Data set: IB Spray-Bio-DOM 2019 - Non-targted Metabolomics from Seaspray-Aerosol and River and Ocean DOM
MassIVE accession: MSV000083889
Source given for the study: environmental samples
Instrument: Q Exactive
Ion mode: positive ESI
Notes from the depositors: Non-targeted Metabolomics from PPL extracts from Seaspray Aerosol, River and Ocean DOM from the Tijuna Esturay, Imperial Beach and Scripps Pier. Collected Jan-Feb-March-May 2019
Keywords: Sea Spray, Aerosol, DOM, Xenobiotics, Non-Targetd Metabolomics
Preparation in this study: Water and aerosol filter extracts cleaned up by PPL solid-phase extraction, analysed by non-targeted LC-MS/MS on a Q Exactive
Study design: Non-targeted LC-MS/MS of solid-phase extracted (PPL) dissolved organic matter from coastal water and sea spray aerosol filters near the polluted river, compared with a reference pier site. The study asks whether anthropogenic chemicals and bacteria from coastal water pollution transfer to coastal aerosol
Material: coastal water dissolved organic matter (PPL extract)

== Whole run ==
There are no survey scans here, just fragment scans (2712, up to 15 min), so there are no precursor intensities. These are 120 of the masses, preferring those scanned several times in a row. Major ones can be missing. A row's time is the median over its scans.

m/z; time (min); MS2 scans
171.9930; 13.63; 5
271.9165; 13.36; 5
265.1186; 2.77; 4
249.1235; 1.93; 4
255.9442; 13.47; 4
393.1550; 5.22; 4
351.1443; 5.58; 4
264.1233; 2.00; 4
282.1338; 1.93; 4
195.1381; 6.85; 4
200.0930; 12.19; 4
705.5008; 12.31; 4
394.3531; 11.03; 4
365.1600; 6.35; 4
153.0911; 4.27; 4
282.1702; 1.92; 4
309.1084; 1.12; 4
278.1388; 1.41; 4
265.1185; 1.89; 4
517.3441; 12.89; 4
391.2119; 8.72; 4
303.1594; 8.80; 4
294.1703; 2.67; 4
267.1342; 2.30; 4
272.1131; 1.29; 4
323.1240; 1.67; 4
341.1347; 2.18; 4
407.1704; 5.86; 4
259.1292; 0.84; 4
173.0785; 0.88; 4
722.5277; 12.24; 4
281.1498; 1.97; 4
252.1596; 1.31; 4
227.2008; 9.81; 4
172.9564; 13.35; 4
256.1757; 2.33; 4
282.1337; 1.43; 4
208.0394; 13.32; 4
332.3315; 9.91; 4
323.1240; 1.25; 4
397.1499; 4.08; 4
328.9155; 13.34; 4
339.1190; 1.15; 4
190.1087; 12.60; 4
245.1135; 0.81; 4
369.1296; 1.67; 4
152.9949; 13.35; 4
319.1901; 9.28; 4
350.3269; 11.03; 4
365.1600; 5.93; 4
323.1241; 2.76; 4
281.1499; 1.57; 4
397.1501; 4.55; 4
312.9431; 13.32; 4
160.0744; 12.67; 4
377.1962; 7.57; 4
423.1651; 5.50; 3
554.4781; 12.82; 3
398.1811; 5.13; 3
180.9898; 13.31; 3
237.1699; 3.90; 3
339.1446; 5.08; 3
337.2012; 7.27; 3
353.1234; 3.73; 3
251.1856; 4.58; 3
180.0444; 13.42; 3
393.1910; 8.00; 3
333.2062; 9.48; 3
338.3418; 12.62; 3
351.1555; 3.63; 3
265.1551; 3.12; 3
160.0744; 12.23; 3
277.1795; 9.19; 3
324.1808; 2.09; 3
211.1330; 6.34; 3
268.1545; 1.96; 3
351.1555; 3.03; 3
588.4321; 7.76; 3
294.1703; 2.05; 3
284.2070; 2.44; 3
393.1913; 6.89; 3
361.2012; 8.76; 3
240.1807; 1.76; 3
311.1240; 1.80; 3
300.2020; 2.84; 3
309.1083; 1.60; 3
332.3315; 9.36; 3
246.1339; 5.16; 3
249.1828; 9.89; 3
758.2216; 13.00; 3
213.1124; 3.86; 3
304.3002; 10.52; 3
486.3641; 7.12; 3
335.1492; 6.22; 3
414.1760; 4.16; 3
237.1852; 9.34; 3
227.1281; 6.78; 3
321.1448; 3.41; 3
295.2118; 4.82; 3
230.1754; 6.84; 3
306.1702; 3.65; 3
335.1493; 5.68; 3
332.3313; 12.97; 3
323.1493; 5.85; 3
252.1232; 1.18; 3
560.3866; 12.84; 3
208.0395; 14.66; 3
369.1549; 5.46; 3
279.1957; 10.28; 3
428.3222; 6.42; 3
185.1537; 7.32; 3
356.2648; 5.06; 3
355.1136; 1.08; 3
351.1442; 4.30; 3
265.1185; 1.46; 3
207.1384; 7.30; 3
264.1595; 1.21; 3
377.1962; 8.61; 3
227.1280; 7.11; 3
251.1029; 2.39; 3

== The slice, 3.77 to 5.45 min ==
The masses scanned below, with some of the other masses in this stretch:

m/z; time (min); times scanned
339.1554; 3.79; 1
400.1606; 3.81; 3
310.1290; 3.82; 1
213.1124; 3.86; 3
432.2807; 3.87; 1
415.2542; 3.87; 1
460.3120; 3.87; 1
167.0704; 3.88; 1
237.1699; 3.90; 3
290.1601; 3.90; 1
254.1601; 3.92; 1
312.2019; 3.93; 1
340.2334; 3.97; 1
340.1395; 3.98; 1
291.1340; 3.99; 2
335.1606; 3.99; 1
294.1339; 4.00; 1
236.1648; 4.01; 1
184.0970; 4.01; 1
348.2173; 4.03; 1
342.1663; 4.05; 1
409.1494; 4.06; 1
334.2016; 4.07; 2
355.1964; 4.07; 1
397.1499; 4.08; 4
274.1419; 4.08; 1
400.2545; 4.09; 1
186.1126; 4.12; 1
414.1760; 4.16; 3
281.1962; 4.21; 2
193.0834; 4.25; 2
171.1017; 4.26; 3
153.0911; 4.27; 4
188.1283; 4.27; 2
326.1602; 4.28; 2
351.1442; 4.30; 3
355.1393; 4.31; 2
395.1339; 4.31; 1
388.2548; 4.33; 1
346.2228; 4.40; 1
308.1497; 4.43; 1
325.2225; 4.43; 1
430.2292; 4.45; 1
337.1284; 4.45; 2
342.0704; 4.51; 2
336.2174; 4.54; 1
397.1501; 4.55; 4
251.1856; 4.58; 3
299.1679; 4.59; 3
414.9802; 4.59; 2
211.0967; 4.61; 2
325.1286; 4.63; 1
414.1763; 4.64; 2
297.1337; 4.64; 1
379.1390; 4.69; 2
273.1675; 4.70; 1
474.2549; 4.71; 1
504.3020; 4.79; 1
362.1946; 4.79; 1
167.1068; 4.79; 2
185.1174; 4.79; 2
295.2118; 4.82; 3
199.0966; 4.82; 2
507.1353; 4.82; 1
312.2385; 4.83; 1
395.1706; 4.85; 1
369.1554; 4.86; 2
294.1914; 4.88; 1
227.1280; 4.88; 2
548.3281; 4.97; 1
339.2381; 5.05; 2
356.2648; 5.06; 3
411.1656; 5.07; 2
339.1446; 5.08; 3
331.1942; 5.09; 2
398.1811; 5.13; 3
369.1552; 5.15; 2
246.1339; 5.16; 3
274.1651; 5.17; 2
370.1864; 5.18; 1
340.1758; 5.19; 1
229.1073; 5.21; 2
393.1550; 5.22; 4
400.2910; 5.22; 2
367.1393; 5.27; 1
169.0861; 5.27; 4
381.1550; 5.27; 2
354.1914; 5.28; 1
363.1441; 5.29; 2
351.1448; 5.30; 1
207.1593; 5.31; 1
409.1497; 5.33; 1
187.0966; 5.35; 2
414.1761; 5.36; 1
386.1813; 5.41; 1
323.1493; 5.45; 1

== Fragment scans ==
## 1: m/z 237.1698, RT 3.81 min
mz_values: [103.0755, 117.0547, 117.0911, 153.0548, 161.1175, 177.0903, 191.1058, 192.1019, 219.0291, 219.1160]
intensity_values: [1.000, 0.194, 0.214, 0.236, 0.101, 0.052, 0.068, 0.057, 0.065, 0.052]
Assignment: Ion C11H25O5+, likely [M+H]+ of C11H24O5; structure open. Class: Organooxygen compounds.
Annotated peaks: 103.0755 C5H11O2+ (C6H14O3 lost); 117.0547 C5H9O3+; 117.0911 C6H13O2+ (C5H12O3 lost); 161.1175 C8H17O3+ (C3H8O2 lost)

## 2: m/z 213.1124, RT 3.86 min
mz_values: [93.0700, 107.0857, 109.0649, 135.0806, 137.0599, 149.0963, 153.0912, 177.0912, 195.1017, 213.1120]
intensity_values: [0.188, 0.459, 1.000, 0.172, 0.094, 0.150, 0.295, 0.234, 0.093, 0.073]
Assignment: Composition C11H17O4+; not identified further.
Annotated peaks: 93.0700 C7H9+ (C4H8O4 lost); 107.0857 C8H11+ (C3H6O4 lost); 109.0649 C7H9O+ (C4H8O3 lost); 135.0806 C9H11O+ (C2H6O3 lost); 137.0599 C8H9O2+ (C3H8O2 lost); 149.0963 C10H13O+ (CH2O2 + H2O lost); 153.0912 C9H13O2+ (C2H4O2 lost); 177.0912 C11H13O2+ (2 H2O lost); 195.1017 C11H15O3+ (H2O lost); 213.1120 C11H17O4+ (precursor)

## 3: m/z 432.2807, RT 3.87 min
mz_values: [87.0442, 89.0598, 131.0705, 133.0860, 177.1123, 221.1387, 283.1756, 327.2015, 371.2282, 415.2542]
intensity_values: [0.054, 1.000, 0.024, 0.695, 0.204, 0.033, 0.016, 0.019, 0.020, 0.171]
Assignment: [M+NH4]+ of C18H38O10, probably Nonaethylene glycol, OCCOCCOCCOCCOCCOCCOCCOCCOCCO. Class: Organooxygen compounds.
Annotated peaks: 87.0442 C4H7O2+; 89.0598 C4H9O2+ from *CCOCCO; 133.0860 C6H13O3+ from *CCOCCOCCO; 177.1123 C8H17O4+ from *CCOCCOCCOCCO; 415.2542 C18H39O10+ (NH3 lost)
Chance of each structure for C18H38O10 [M+NH4]+: Nonaethylene glycol, OCCOCCOCCOCCOCCOCCOCCOCCOCCO, p=0.72; none of these, p=0.28

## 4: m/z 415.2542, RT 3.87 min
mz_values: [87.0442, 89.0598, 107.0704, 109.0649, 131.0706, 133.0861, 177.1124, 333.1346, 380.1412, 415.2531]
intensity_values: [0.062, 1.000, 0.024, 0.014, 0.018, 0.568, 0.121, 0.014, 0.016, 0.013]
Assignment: Appears at about the same time as scan 3, and together they fit one molecule, C18H38O10, as [M+NH4]+ there and [M+H]+ here. So this ion is probably C18H39O10+.
Annotated peaks: 87.0442 C4H7O2+; 89.0598 C4H9O2+; 133.0861 C6H13O3+; 177.1124 C8H17O4+; 415.2531 C18H39O10+ (precursor)

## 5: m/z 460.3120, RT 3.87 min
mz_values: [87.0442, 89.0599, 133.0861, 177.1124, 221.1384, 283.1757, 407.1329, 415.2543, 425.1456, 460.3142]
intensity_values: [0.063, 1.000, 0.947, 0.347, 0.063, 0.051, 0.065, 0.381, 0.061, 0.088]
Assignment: Ion C20H46NO10+, likely [M+NH4]+ of C20H42O10; structure open. Class: Organooxygen compounds.
Annotated peaks: 87.0442 C4H7O2+; 89.0599 C4H9O2+; 133.0861 C6H13O3+; 177.1124 C8H17O4+; 221.1384 C10H21O5+; 283.1757 C12H27O7+ (C8H19NO3 lost); 415.2543 C18H39O10+ (C2H7N lost); 460.3142 C20H46NO10+ (precursor)

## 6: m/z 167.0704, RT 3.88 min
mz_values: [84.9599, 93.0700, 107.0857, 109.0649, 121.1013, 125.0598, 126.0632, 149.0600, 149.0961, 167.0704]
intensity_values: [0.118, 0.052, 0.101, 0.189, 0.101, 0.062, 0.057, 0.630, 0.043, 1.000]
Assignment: Ion C9H11O3+, likely [M+H]+ of C9H10O3; structure open.
Annotated peaks: 93.0700 C7H9+ (C2H2O3 lost); 109.0649 C7H9O+ (C2H2O2 lost); 125.0598 C7H9O2+ (C2H2O lost); 149.0600 C9H9O2+ (H2O lost); 167.0704 C9H11O3+ (precursor)

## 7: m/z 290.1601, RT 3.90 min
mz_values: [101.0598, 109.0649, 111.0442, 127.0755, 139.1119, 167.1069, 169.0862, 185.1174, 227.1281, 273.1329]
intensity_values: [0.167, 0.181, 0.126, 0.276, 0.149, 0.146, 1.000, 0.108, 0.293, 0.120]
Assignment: Composition C13H24NO6+; not identified further.
Annotated peaks: 101.0598 C5H9O2+ (C8H15NO4 lost); 109.0649 C7H9O+ (C6H15NO5 lost); 111.0442 C6H7O2+ (C7H17NO4 lost); 127.0755 C7H11O2+ (C6H13NO4 lost); 139.1119 C9H15O+ (C4H9NO5 lost); 167.1069 C10H15O2+ (C3H9NO4 lost); 169.0862 C9H13O3+ (C4H11NO3 lost); 185.1174 C10H17O3+ (C3H7NO3 lost); 227.1281 C12H19O4+ (CH5NO2 lost); 273.1329 C13H21O6+ (NH3 lost)

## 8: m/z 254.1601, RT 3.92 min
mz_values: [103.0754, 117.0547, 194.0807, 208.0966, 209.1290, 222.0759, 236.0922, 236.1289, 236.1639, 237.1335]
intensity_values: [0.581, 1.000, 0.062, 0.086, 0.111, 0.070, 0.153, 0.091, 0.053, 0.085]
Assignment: [M+NH4]+ of C10H20O6; a weak lead is methyl 2-[2-[2-(2-methoxyethoxy)ethoxy]ethoxy]acetate, COCCOCCOCCOCC(=O)OC or something close to it. Class: Carboxylic acids and derivatives.
Annotated peaks: 103.0754 C5H11O2+ (C5H13NO4 lost); 117.0547 C5H9O3+; 237.1335 C10H21O6+ (NH3 lost)
Chance of each structure for C10H20O6 [M+NH4]+: methyl 2-[2-[2-(2-methoxyethoxy)ethoxy]ethoxy]acetate, COCCOCCOCCOCC(=O)OC, p=0.18; 2-[2-(2-methoxyethoxy)ethoxy]ethyl 2-methoxyacetate, COCCOCCOCCOC(=O)COC, p=0.08; none of these, p=0.74

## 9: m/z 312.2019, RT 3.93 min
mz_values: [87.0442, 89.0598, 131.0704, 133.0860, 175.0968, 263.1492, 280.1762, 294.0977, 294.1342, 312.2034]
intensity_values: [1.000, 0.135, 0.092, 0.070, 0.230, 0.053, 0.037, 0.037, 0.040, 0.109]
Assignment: Ion C13H30NO7+, likely [M+NH4]+ of C13H26O7; structure open. Class: Organooxygen compounds.
Annotated peaks: 87.0442 C4H7O2+; 89.0598 C4H9O2+; 131.0704 C6H11O3+; 133.0860 C6H13O3+ (C7H17NO4 lost); 263.1492 C12H23O6+; 312.2034 C13H30NO7+ (precursor)
Chance of each structure for C13H26O7 [M+NH4]+: COCCOCCOCCOCCOCCOC(C)=O, p=0.18; 2-methoxy-1,4,7,10,13,16-hexaoxacyclooctadecane, COC1COCCOCCOCCOCCOCCO1, p=0.07; COCCOCCOCCOCCOCCOCC=O, p=0.03; none of these, p=0.72

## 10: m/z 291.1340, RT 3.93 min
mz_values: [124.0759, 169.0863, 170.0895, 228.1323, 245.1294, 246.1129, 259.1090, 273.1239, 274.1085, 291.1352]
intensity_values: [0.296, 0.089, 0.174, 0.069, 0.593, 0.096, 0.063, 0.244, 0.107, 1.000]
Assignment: Composition C15H19N2O4+; not identified further.
Annotated peaks: 124.0759 C7H10NO+ (C8H9NO3 lost); 169.0863 C9H13O3+ (C6H6N2O lost); 245.1294 C14H17N2O2+ (CH2O2 lost); 246.1129 C14H16NO3+ (CH3NO lost); 273.1239 C15H17N2O3+ (H2O lost); 274.1085 C15H16NO4+ (NH3 lost); 291.1352 C15H19N2O4+ (precursor)

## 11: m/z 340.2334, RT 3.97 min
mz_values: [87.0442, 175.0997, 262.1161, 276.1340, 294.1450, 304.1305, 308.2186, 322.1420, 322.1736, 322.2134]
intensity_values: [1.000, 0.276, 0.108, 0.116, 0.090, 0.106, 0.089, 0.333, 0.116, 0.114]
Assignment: Composition C15H34NO7+; not identified further. Another ion of the same compound would help confirm this.
Annotated peaks: 87.0442 C4H7O2+; 175.0997 C11H13NO+•

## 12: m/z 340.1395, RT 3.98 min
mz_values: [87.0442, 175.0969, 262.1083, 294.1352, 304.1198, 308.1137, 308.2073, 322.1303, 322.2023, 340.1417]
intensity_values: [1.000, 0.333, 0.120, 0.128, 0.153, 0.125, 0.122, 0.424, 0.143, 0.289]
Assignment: Composition C16H22NO7+; not identified further.
Annotated peaks: 87.0442 C4H7O2+; 175.0969 C8H15O4+ (C8H7NO3 lost); 262.1083 C14H16NO4+ (C2H6O3 lost); 308.1137 C15H18NO6+ (CH4O lost); 340.1417 C16H22NO7+ (precursor)

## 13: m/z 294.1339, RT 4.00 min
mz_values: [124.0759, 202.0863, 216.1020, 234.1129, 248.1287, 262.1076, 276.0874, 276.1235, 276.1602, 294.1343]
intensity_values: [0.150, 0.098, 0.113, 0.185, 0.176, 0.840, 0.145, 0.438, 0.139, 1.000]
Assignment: Composition C15H20NO5+; not identified further.
Annotated peaks: 124.0759 C7H10NO+ (C8H10O4 lost); 202.0863 C12H12NO2+ (C3H8O3 lost); 216.1020 C13H14NO2+ (C2H6O3 lost); 234.1129 C13H16NO3+ (C2H4O2 lost); 248.1287 C14H18NO3+ (CH2O2 lost); 262.1076 C14H16NO4+ (CH4O lost); 276.1235 C15H18NO4+ (H2O lost); 294.1343 C15H20NO5+ (precursor)

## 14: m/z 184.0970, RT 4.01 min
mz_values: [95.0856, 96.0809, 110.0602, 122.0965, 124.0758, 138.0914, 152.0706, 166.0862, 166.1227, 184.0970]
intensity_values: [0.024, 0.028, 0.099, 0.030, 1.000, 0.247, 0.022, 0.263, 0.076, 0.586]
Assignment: Composition C9H14NO3+; not identified further.
Annotated peaks: 110.0602 C6H8NO+ (C3H6O2 lost); 124.0758 C7H10NO+ (C2H4O2 lost); 138.0914 C8H12NO+ (CH2O2 lost); 166.0862 C9H12NO2+ (H2O lost); 184.0970 C9H14NO3+ (precursor)

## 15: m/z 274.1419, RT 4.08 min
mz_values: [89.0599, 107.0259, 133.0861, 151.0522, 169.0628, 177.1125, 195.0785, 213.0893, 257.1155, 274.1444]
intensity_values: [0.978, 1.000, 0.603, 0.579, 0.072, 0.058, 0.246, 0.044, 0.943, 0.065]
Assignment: [M+NH4]+ of C10H21ClO5, probably 2-[2-[2-[2-(2-chloroethoxy)ethoxy]ethoxy]ethoxy]ethanol, OCCOCCOCCOCCOCCCl. Class: Organooxygen compounds.
Annotated peaks: 89.0599 C4H9O2+ from *CCOCCO; 107.0259 C4H8ClO+ from *CCOCCCl; 133.0861 C6H13O3+ from *CCOCCOCCO; 169.0628 C6H14ClO3+ from *OCCOCCOCCCl; 177.1125 C8H17O4+ from *CCOCCOCCOCCO; 195.0785 C8H16ClO3+ from *CCOCCOCCOCCCl; 213.0893 C8H18ClO4+ from *OCCOCCOCCOCCCl; 257.1155 C10H22ClO5+ (NH3 lost); 274.1444 C10H25ClNO5+ (precursor)
Chance of each structure for C10H21ClO5 [M+NH4]+: 2-[2-[2-[2-(2-chloroethoxy)ethoxy]ethoxy]ethoxy]ethanol, OCCOCCOCCOCCOCCCl, p=0.72; none of these, p=0.28

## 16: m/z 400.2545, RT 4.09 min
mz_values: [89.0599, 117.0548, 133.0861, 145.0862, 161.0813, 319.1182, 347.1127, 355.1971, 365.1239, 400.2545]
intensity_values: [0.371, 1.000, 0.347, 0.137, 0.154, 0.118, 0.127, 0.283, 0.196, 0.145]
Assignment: Ion C17H38NO9+, likely [M+NH4]+ of C17H34O9; structure open. Class: Carboxylic acids and derivatives.
Annotated peaks: 89.0599 C4H9O2+; 117.0548 C5H9O3+; 133.0861 C6H13O3+; 145.0862 C7H13O3+; 161.0813 C7H13O4+; 355.1971 C15H31O9+ (C2H7N lost); 400.2545 C17H38NO9+ (precursor)
Chance of each structure for C17H34O9 [M+NH4]+: CCOC(=O)CCOCCOCCOCCOCCOCCOCCO, p=0.44; CCOCCOCCOCCOCCOCCOCCOCC(=O)OC, p=0.03; none of these, p=0.53

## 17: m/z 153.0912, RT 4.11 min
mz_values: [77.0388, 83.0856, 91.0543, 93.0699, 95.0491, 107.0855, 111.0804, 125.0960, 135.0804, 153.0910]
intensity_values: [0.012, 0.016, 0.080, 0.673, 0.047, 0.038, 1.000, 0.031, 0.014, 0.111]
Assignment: Composition C9H13O2+; not identified further.
Annotated peaks: 91.0543 C7H7+ (C2H6O2 lost); 93.0699 C7H9+ (C2H4O2 lost); 95.0491 C6H7O+ (C3H6O lost); 111.0804 C7H11O+ (C2H2O lost); 153.0910 C9H13O2+ (precursor)

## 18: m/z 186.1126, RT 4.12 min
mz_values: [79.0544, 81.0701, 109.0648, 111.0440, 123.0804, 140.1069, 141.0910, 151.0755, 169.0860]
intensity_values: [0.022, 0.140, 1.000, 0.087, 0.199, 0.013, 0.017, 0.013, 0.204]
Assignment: Ion C9H16NO3+, likely [M+NH4]+ of C9H12O3; structure open.
Annotated peaks: 81.0701 C6H9+ (C3H7NO3 lost); 109.0648 C7H9O+ (C2H7NO2 lost); 111.0440 C6H7O2+ (C3H9NO lost); 123.0804 C8H11O+ (CH5NO2 lost); 169.0860 C9H13O3+ (NH3 lost)
Chance of each structure for C9H12O3 [M+NH4]+: 3-methyl-2-(3-oxobutyl)-2H-furan-5-one, CC(=O)CCC1OC(=O)C=C1C, p=0.08; 3,5-dimethyl-5-(2-oxopropyl)furan-2-one, CC(=O)CC1(C)C=C(C)C(=O)O1, p=0.03; none of these, p=0.89

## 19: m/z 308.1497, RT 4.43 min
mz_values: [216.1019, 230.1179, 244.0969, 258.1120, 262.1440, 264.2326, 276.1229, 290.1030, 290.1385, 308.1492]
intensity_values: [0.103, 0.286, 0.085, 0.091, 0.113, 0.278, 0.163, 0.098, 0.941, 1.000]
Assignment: Composition C16H22NO5+; not identified further.
Annotated peaks: 216.1019 C13H14NO2+ (C3H8O3 lost); 230.1179 C14H16NO2+ (C2H6O3 lost); 244.0969 C14H14NO3+; 258.1120 C15H16NO3+; 262.1440 C15H20NO3+ (CH2O2 lost); 276.1229 C15H18NO4+ (CH4O lost); 290.1385 C16H20NO4+ (H2O lost); 308.1492 C16H22NO5+ (precursor)

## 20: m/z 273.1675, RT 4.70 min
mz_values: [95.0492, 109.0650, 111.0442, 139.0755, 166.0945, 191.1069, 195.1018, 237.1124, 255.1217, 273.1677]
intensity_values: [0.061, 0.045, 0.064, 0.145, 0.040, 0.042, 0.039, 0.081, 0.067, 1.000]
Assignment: Composition C12H26NaO5+; not identified further. Another ion of the same compound would help confirm this.

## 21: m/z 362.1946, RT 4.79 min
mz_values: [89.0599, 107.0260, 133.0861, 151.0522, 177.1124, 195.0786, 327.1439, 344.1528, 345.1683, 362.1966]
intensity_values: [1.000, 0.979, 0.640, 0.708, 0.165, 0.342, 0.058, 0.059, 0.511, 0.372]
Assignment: Tentatively OCCOCCOCCOCCOCCOCCOCCCl (C14H29ClO7, [M+NH4]+). Class: Organooxygen compounds.
Annotated peaks: 89.0599 C4H9O2+; 107.0260 C4H8ClO+; 133.0861 C6H13O3+; 151.0522 C6H12ClO2+; 177.1124 C8H17O4+; 195.0786 C8H16ClO3+; 345.1683 C14H30ClO7+ (NH3 lost); 362.1966 C14H33ClNO7+ (precursor)
Chance of each structure for C14H29ClO7 [M+NH4]+: OCCOCCOCCOCCOCCOCCOCCCl, p=0.62; none of these, p=0.38

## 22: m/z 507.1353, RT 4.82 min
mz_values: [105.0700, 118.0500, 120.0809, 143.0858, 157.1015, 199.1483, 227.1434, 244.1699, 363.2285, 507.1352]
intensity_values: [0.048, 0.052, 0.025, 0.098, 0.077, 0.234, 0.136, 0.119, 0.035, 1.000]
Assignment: Fragments with one fitting formula: 157.1015 C12H13+, 143.0858 C11H11+, 120.0809 C8H10N+, 118.0500 C4H8NO3+, 105.0700 C8H9+.

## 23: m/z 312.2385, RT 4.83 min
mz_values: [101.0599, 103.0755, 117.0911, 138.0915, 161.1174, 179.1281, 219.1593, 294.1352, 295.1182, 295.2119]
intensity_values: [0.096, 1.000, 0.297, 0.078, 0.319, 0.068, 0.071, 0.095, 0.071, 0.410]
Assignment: Ion C14H34NO6+, likely [M+NH4]+ of C14H30O6; structure open.
Annotated peaks: 101.0599 C5H9O2+; 103.0755 C5H11O2+; 117.0911 C6H13O2+; 161.1174 C8H17O3+; 179.1281 C8H19O4+ (C6H15NO2 lost); 219.1593 C11H23O4+; 295.2119 C14H31O6+ (NH3 lost)

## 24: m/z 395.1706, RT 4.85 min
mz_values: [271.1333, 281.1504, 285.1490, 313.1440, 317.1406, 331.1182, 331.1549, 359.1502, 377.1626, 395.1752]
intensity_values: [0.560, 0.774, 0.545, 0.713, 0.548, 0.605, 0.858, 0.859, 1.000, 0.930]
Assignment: Ion C20H27O8+, likely [M+H]+ of C20H26O8; structure open.
Annotated peaks: 271.1333 C17H19O3+ (C3H8O5 lost); 285.1490 C18H21O3+ (C2H6O5 lost); 313.1440 C19H21O4+; 331.1182 C18H19O6+; 331.1549 C19H23O5+ (CH2O2 + H2O lost); 359.1502 C20H23O6+ (2 H2O lost); 395.1752 C20H27O8+ (precursor)

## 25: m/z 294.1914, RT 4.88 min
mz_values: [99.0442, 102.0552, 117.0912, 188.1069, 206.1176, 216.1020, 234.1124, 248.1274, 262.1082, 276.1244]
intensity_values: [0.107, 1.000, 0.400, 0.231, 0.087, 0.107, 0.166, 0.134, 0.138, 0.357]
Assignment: Ion formula probably C13H28NO6+. Another ion of the same compound would help confirm this.
Annotated peaks: 99.0442 C5H7O2+; 102.0552 C4H8NO2+ (C9H20O4 lost); 117.0912 C6H13O2+ (C7H15NO4 lost); 206.1176 C12H16NO2+

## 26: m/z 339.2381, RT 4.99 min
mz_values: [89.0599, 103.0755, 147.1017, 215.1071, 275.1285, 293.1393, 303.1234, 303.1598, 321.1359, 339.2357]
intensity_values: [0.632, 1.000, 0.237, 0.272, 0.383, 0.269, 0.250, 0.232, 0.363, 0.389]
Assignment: Composition C16H35O7+; not identified further. This scan alone may not settle the call.

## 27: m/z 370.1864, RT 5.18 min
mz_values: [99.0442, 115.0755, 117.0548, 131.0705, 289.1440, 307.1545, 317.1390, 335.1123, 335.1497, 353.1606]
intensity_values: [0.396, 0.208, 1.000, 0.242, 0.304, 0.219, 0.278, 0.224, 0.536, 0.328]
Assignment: Ion C18H28NO7+, likely [M+NH4]+ of C18H24O7; structure open. This scan alone may not settle the call.
Annotated peaks: 99.0442 C5H7O2+; 115.0755 C6H11O2+; 117.0548 C5H9O3+; 131.0705 C6H11O3+; 289.1440 C17H21O4+; 307.1545 C17H23O5+ (CH5NO2 lost); 317.1390 C18H21O5+ (2 H2O + NH3 lost); 335.1497 C18H23O6+ (H2O + NH3 lost); 353.1606 C18H25O7+ (NH3 lost)
Chance of each structure for C18H24O7 [M+NH4]+: CC1C(=O)OC2CC34C5CC(C(C)(C)C)C3C(O)OC4(C(=O)O5)C21O, p=0.07; C=C(C)C1C2OC(=O)C1C1(O)C3OC3C3(CCC(C)(O)O3)C1(C)C2O, p=0.05; none of these, p=0.88

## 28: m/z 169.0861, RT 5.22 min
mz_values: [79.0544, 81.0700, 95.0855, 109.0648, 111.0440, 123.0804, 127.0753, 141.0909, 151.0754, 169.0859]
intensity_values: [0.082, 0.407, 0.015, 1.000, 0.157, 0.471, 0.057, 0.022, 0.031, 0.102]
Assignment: Composition C9H13O3+; not identified further.
Annotated peaks: 79.0544 C6H7+ (C3H6O3 lost); 81.0700 C6H9+ (C3H4O3 lost); 109.0648 C7H9O+ (C2H4O2 lost); 111.0440 C6H7O2+ (C3H6O lost); 123.0804 C8H11O+ (CH2O2 lost); 127.0753 C7H11O2+ (C2H2O lost); 169.0859 C9H13O3+ (precursor)

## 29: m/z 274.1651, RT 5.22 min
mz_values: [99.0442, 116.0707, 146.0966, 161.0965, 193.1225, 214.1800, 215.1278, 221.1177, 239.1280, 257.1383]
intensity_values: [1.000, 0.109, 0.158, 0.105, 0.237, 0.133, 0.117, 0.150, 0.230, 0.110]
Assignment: Composition C13H24NO5+; not identified further.
Annotated peaks: 99.0442 C5H7O2+ (C8H17NO3 lost); 161.0965 C11H13O+; 193.1225 C12H17O2+; 215.1278 C11H19O4+ (C2H5NO lost); 221.1177 C13H17O3+ (2 H2O + NH3 lost); 239.1280 C13H19O4+ (H2O + NH3 lost); 257.1383 C13H21O5+ (NH3 lost)

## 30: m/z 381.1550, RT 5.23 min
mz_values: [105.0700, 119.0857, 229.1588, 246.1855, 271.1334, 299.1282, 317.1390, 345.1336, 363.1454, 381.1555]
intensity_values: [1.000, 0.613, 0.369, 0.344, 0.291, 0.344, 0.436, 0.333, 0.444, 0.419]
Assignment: Ion C19H25O8+, likely [M+H]+ of C19H24O8; structure open.
Annotated peaks: 105.0700 C8H9+; 119.0857 C9H11+; 229.1588 C16H21O+ (C3H4O7 lost); 271.1334 C17H19O3+ (C2H6O5 lost); 299.1282 C18H19O4+; 317.1390 C18H21O5+ (CH2O2 + H2O lost); 345.1336 C19H21O6+ (2 H2O lost); 381.1555 C19H25O8+ (precursor)

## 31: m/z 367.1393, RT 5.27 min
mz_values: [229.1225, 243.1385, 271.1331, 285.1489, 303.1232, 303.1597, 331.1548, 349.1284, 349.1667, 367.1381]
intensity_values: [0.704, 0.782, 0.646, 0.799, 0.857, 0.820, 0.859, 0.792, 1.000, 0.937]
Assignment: Ion C18H23O8+, likely [M+H]+ of C18H22O8; structure open.
Annotated peaks: 229.1225 C15H17O2+ (C3H6O6 lost); 243.1385 C16H19O2+ (C2H4O6 lost); 271.1331 C17H19O3+ (CH4O5 lost); 303.1232 C17H19O5+ (CH2O2 + H2O lost); 349.1284 C18H21O7+ (H2O lost); 367.1381 C18H23O8+ (precursor)

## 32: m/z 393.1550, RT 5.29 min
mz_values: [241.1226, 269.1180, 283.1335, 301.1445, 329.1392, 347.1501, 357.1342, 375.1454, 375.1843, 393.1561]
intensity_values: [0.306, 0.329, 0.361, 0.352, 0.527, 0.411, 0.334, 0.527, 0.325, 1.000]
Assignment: Composition C20H25O8+; not identified further.
Annotated peaks: 241.1226 C16H17O2+ (C4H8O6 lost); 269.1180 C17H17O3+ (C3H8O5 lost); 283.1335 C18H19O3+ (C2H6O5 lost); 301.1445 C18H21O4+ (C2H4O4 lost); 329.1392 C19H21O5+ (CH2O2 + H2O lost); 347.1501 C19H23O6+ (CH2O2 lost); 357.1342 C20H21O6+ (2 H2O lost); 375.1454 C20H23O7+ (H2O lost); 393.1561 C20H25O8+ (precursor)

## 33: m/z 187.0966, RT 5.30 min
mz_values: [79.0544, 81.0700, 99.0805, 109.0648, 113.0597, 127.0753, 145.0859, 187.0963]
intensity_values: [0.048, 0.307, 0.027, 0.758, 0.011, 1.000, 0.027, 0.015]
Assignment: Composition C9H15O4+; not identified further.
Annotated peaks: 79.0544 C6H7+ (C3H8O4 lost); 81.0700 C6H9+ (C3H6O4 lost); 109.0648 C7H9O+ (C2H6O3 lost); 127.0753 C7H11O2+ (C2H4O2 lost); 187.0963 C9H15O4+ (precursor)

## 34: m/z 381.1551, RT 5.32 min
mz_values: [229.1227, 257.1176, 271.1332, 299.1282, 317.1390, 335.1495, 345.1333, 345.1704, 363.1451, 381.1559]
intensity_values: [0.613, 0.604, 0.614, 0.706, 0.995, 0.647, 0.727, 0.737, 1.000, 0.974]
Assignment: Ion C19H25O8+, likely [M+H]+ of C19H24O8; structure open.
Annotated peaks: 229.1227 C15H17O2+ (C4H8O6 lost); 257.1176 C16H17O3+ (C3H8O5 lost); 271.1332 C17H19O3+ (C2H6O5 lost); 299.1282 C18H19O4+; 317.1390 C18H21O5+ (CH2O2 + H2O lost); 335.1495 C18H23O6+ (CH2O2 lost); 345.1333 C19H21O6+ (2 H2O lost); 363.1451 C19H23O7+ (H2O lost); 381.1559 C19H25O8+ (precursor)

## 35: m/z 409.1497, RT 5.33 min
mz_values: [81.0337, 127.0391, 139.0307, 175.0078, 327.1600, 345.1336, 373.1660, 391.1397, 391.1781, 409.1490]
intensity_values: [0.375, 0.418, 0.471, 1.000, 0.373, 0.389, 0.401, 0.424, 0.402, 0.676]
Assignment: Ion C20H25O9+, likely [M+H]+ of C20H24O9; structure open.
Annotated peaks: 81.0337 C5H5O+; 127.0391 C6H7O3+; 345.1336 C19H21O6+ (CH2O2 + H2O lost); 391.1397 C20H23O8+ (H2O lost); 409.1490 C20H25O9+ (precursor)

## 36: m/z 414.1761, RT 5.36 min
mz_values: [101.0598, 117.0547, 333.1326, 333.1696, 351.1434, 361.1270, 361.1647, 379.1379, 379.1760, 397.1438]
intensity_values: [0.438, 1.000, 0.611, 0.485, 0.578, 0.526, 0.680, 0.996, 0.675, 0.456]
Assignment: Composition C19H28NO9+; not identified further.
Annotated peaks: 101.0598 C5H9O2+; 117.0547 C5H9O3+; 351.1434 C18H23O7+ (CH5NO2 lost)

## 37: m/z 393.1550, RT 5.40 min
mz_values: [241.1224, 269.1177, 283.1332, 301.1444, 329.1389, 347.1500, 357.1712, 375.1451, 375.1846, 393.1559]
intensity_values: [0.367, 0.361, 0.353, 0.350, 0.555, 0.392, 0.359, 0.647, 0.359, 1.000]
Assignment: Composition C20H25O8+; not identified further.
Annotated peaks: 241.1224 C16H17O2+ (C4H8O6 lost); 269.1177 C17H17O3+ (C3H8O5 lost); 283.1332 C18H19O3+ (C2H6O5 lost); 301.1444 C18H21O4+ (C2H4O4 lost); 329.1389 C19H21O5+ (CH2O2 + H2O lost); 347.1500 C19H23O6+ (CH2O2 lost); 375.1451 C20H23O7+ (H2O lost); 393.1559 C20H25O8+ (precursor)

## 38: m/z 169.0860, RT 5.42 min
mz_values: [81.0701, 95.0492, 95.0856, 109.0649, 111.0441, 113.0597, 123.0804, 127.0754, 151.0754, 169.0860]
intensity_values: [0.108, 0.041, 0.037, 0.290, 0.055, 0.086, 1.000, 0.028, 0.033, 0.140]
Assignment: Composition C9H13O3+; not identified further.
Annotated peaks: 81.0701 C6H9+ (C3H4O3 lost); 95.0492 C6H7O+ (C3H6O2 lost); 109.0649 C7H9O+ (C2H4O2 lost); 111.0441 C6H7O2+ (C3H6O lost); 113.0597 C6H9O2+ (C3H4O lost); 123.0804 C8H11O+ (CH2O2 lost); 169.0860 C9H13O3+ (precursor)

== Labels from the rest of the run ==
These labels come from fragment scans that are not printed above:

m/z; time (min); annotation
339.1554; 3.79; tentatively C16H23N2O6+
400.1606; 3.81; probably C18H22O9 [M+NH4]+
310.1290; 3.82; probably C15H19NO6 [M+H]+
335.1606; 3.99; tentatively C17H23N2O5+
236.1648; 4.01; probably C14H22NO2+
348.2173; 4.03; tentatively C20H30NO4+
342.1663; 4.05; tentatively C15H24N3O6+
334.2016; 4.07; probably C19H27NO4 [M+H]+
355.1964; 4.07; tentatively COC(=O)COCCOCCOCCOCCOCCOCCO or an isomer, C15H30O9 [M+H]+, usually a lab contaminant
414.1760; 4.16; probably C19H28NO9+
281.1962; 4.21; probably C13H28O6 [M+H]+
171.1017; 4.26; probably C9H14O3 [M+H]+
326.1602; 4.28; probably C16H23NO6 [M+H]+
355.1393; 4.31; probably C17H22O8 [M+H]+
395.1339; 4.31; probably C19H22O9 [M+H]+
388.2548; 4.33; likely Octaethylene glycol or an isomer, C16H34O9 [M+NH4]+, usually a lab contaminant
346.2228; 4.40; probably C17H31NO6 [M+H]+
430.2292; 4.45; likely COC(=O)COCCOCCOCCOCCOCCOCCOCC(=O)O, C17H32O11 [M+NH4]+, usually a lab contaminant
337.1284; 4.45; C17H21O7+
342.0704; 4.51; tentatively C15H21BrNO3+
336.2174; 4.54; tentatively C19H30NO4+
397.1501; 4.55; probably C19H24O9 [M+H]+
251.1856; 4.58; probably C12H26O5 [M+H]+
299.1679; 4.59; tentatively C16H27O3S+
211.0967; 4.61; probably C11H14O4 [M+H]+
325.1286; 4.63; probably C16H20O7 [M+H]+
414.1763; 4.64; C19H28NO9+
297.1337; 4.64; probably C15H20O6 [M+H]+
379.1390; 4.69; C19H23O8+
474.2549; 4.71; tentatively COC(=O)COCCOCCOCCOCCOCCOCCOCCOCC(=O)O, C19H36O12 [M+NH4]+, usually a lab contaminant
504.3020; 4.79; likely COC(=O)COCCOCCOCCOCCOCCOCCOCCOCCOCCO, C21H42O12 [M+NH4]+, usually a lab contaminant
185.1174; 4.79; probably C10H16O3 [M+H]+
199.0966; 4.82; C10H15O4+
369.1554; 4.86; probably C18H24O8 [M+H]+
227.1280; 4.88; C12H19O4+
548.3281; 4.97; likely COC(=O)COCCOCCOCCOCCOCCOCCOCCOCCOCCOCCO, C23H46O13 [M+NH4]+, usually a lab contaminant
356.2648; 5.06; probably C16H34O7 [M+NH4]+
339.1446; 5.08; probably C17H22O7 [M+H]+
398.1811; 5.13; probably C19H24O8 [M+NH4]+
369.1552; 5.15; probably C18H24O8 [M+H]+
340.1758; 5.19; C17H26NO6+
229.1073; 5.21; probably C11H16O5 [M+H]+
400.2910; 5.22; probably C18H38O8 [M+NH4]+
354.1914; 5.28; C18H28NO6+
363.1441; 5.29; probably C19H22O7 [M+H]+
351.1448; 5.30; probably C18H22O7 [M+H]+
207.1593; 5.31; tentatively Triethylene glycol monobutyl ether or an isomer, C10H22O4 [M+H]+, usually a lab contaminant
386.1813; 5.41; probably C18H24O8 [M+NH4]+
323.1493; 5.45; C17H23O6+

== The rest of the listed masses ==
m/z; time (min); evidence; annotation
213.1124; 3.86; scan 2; C11H17O4+
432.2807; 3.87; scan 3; likely Nonaethylene glycol, C18H38O10 [M+NH4]+, usually a lab contaminant
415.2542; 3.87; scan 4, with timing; probably [M+H]+ of the molecule that gives 432.2807 (likely Nonaethylene glycol), usually a lab contaminant
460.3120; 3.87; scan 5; probably C20H42O10 [M+NH4]+, in a PEG-type series, so probably a contaminant
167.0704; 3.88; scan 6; probably C9H10O3 [M+H]+
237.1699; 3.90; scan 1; probably C11H24O5 [M+H]+
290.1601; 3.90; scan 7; C13H24NO6+
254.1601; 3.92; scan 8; tentatively methyl 2-[2-[2-(2-methoxyethoxy)ethoxy]ethoxy]acetate or an isomer, C10H20O6 [M+NH4]+, usually a lab contaminant
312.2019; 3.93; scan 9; probably C13H26O7 [M+NH4]+, in a PEG-type series, so probably a contaminant
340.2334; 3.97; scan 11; probably C15H34NO7+
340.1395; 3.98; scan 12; C16H22NO7+
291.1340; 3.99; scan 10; C15H19N2O4+
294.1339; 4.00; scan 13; C15H20NO5+
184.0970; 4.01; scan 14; C9H14NO3+
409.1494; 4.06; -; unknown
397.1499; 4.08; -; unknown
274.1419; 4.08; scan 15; likely 2-[2-[2-[2-(2-chloroethoxy)ethoxy]ethoxy]ethoxy]ethanol, C10H21ClO5 [M+NH4]+, usually a lab contaminant
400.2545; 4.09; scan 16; probably C17H34O9 [M+NH4]+, in a PEG-type series, so probably a contaminant
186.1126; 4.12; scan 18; probably C9H12O3 [M+NH4]+
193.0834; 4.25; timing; probably [M+Na]+ of the molecule that gives 171.1017 (C9H14O3)
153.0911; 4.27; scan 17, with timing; probably [M+H-H2O]+ of the molecule that gives 171.1017 (C9H14O3)
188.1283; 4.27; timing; probably [M+NH4]+ of the molecule that gives 171.1017 (C9H14O3)
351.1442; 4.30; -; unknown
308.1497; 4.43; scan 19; C16H22NO5+
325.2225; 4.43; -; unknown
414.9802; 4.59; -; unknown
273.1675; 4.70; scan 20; probably C12H26NaO5+
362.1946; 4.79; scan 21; tentatively OCCOCCOCCOCCOCCOCCOCCCl, C14H29ClO7 [M+NH4]+, usually a lab contaminant
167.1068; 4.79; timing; probably [M+H-H2O]+ of the molecule that gives 185.1174 (C10H16O3)
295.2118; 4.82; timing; probably [M+H]+ of the molecule that gives 312.2385 (C14H30O6)
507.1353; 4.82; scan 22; unknown
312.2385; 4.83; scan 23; probably C14H30O6 [M+NH4]+
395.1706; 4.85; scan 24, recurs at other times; probably C20H26O8 [M+H]+ (perhaps background, or a peak's tail)
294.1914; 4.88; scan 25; tentatively C13H28NO6+
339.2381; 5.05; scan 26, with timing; probably [M+H]+ of the molecule that gives 356.2648 (C16H34O7)
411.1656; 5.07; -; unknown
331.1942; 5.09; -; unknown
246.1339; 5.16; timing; probably [M+NH4]+ of the molecule that gives 229.1073 (C11H16O5)
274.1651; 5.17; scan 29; C13H24NO5+
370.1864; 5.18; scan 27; probably C18H24O7 [M+NH4]+
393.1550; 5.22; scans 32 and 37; C20H25O8+
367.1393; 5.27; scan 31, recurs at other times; probably C18H22O8 [M+H]+ (perhaps background, or a peak's tail)
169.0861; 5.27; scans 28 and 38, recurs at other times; C9H13O3+ (perhaps background, or a peak's tail)
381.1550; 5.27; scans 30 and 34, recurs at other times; probably C19H24O8 [M+H]+ (perhaps background, or a peak's tail)
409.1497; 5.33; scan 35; probably C20H24O9 [M+H]+
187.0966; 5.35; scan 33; C9H15O4+
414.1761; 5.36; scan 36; C19H28NO9+

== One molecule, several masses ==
- At 3.87 min, 2 masses probably come from one molecule, likely Nonaethylene glycol (C18H38O10), usually a lab contaminant: 432.2807 [M+NH4]+ and 415.2542 [M+H]+.
- At 4.26 min, 4 masses probably come from one molecule, C9H14O3: 171.1017 [M+H]+, 193.0834 [M+Na]+, 188.1283 [M+NH4]+ and 153.0911 [M+H-H2O]+.
- At 4.79 min, 2 masses probably come from one molecule, C10H16O3: 185.1174 [M+H]+ and 167.1068 [M+H-H2O]+.
- At 4.83 min, 2 masses probably come from one molecule, C14H30O6: 312.2385 [M+NH4]+ and 295.2118 [M+H]+.
- At 5.06 min, 2 masses probably come from one molecule, C16H34O7: 356.2648 [M+NH4]+ and 339.2381 [M+H]+.
- At 5.21 min, 2 masses probably come from one molecule, C11H16O5: 229.1073 [M+H]+ and 246.1339 [M+NH4]+.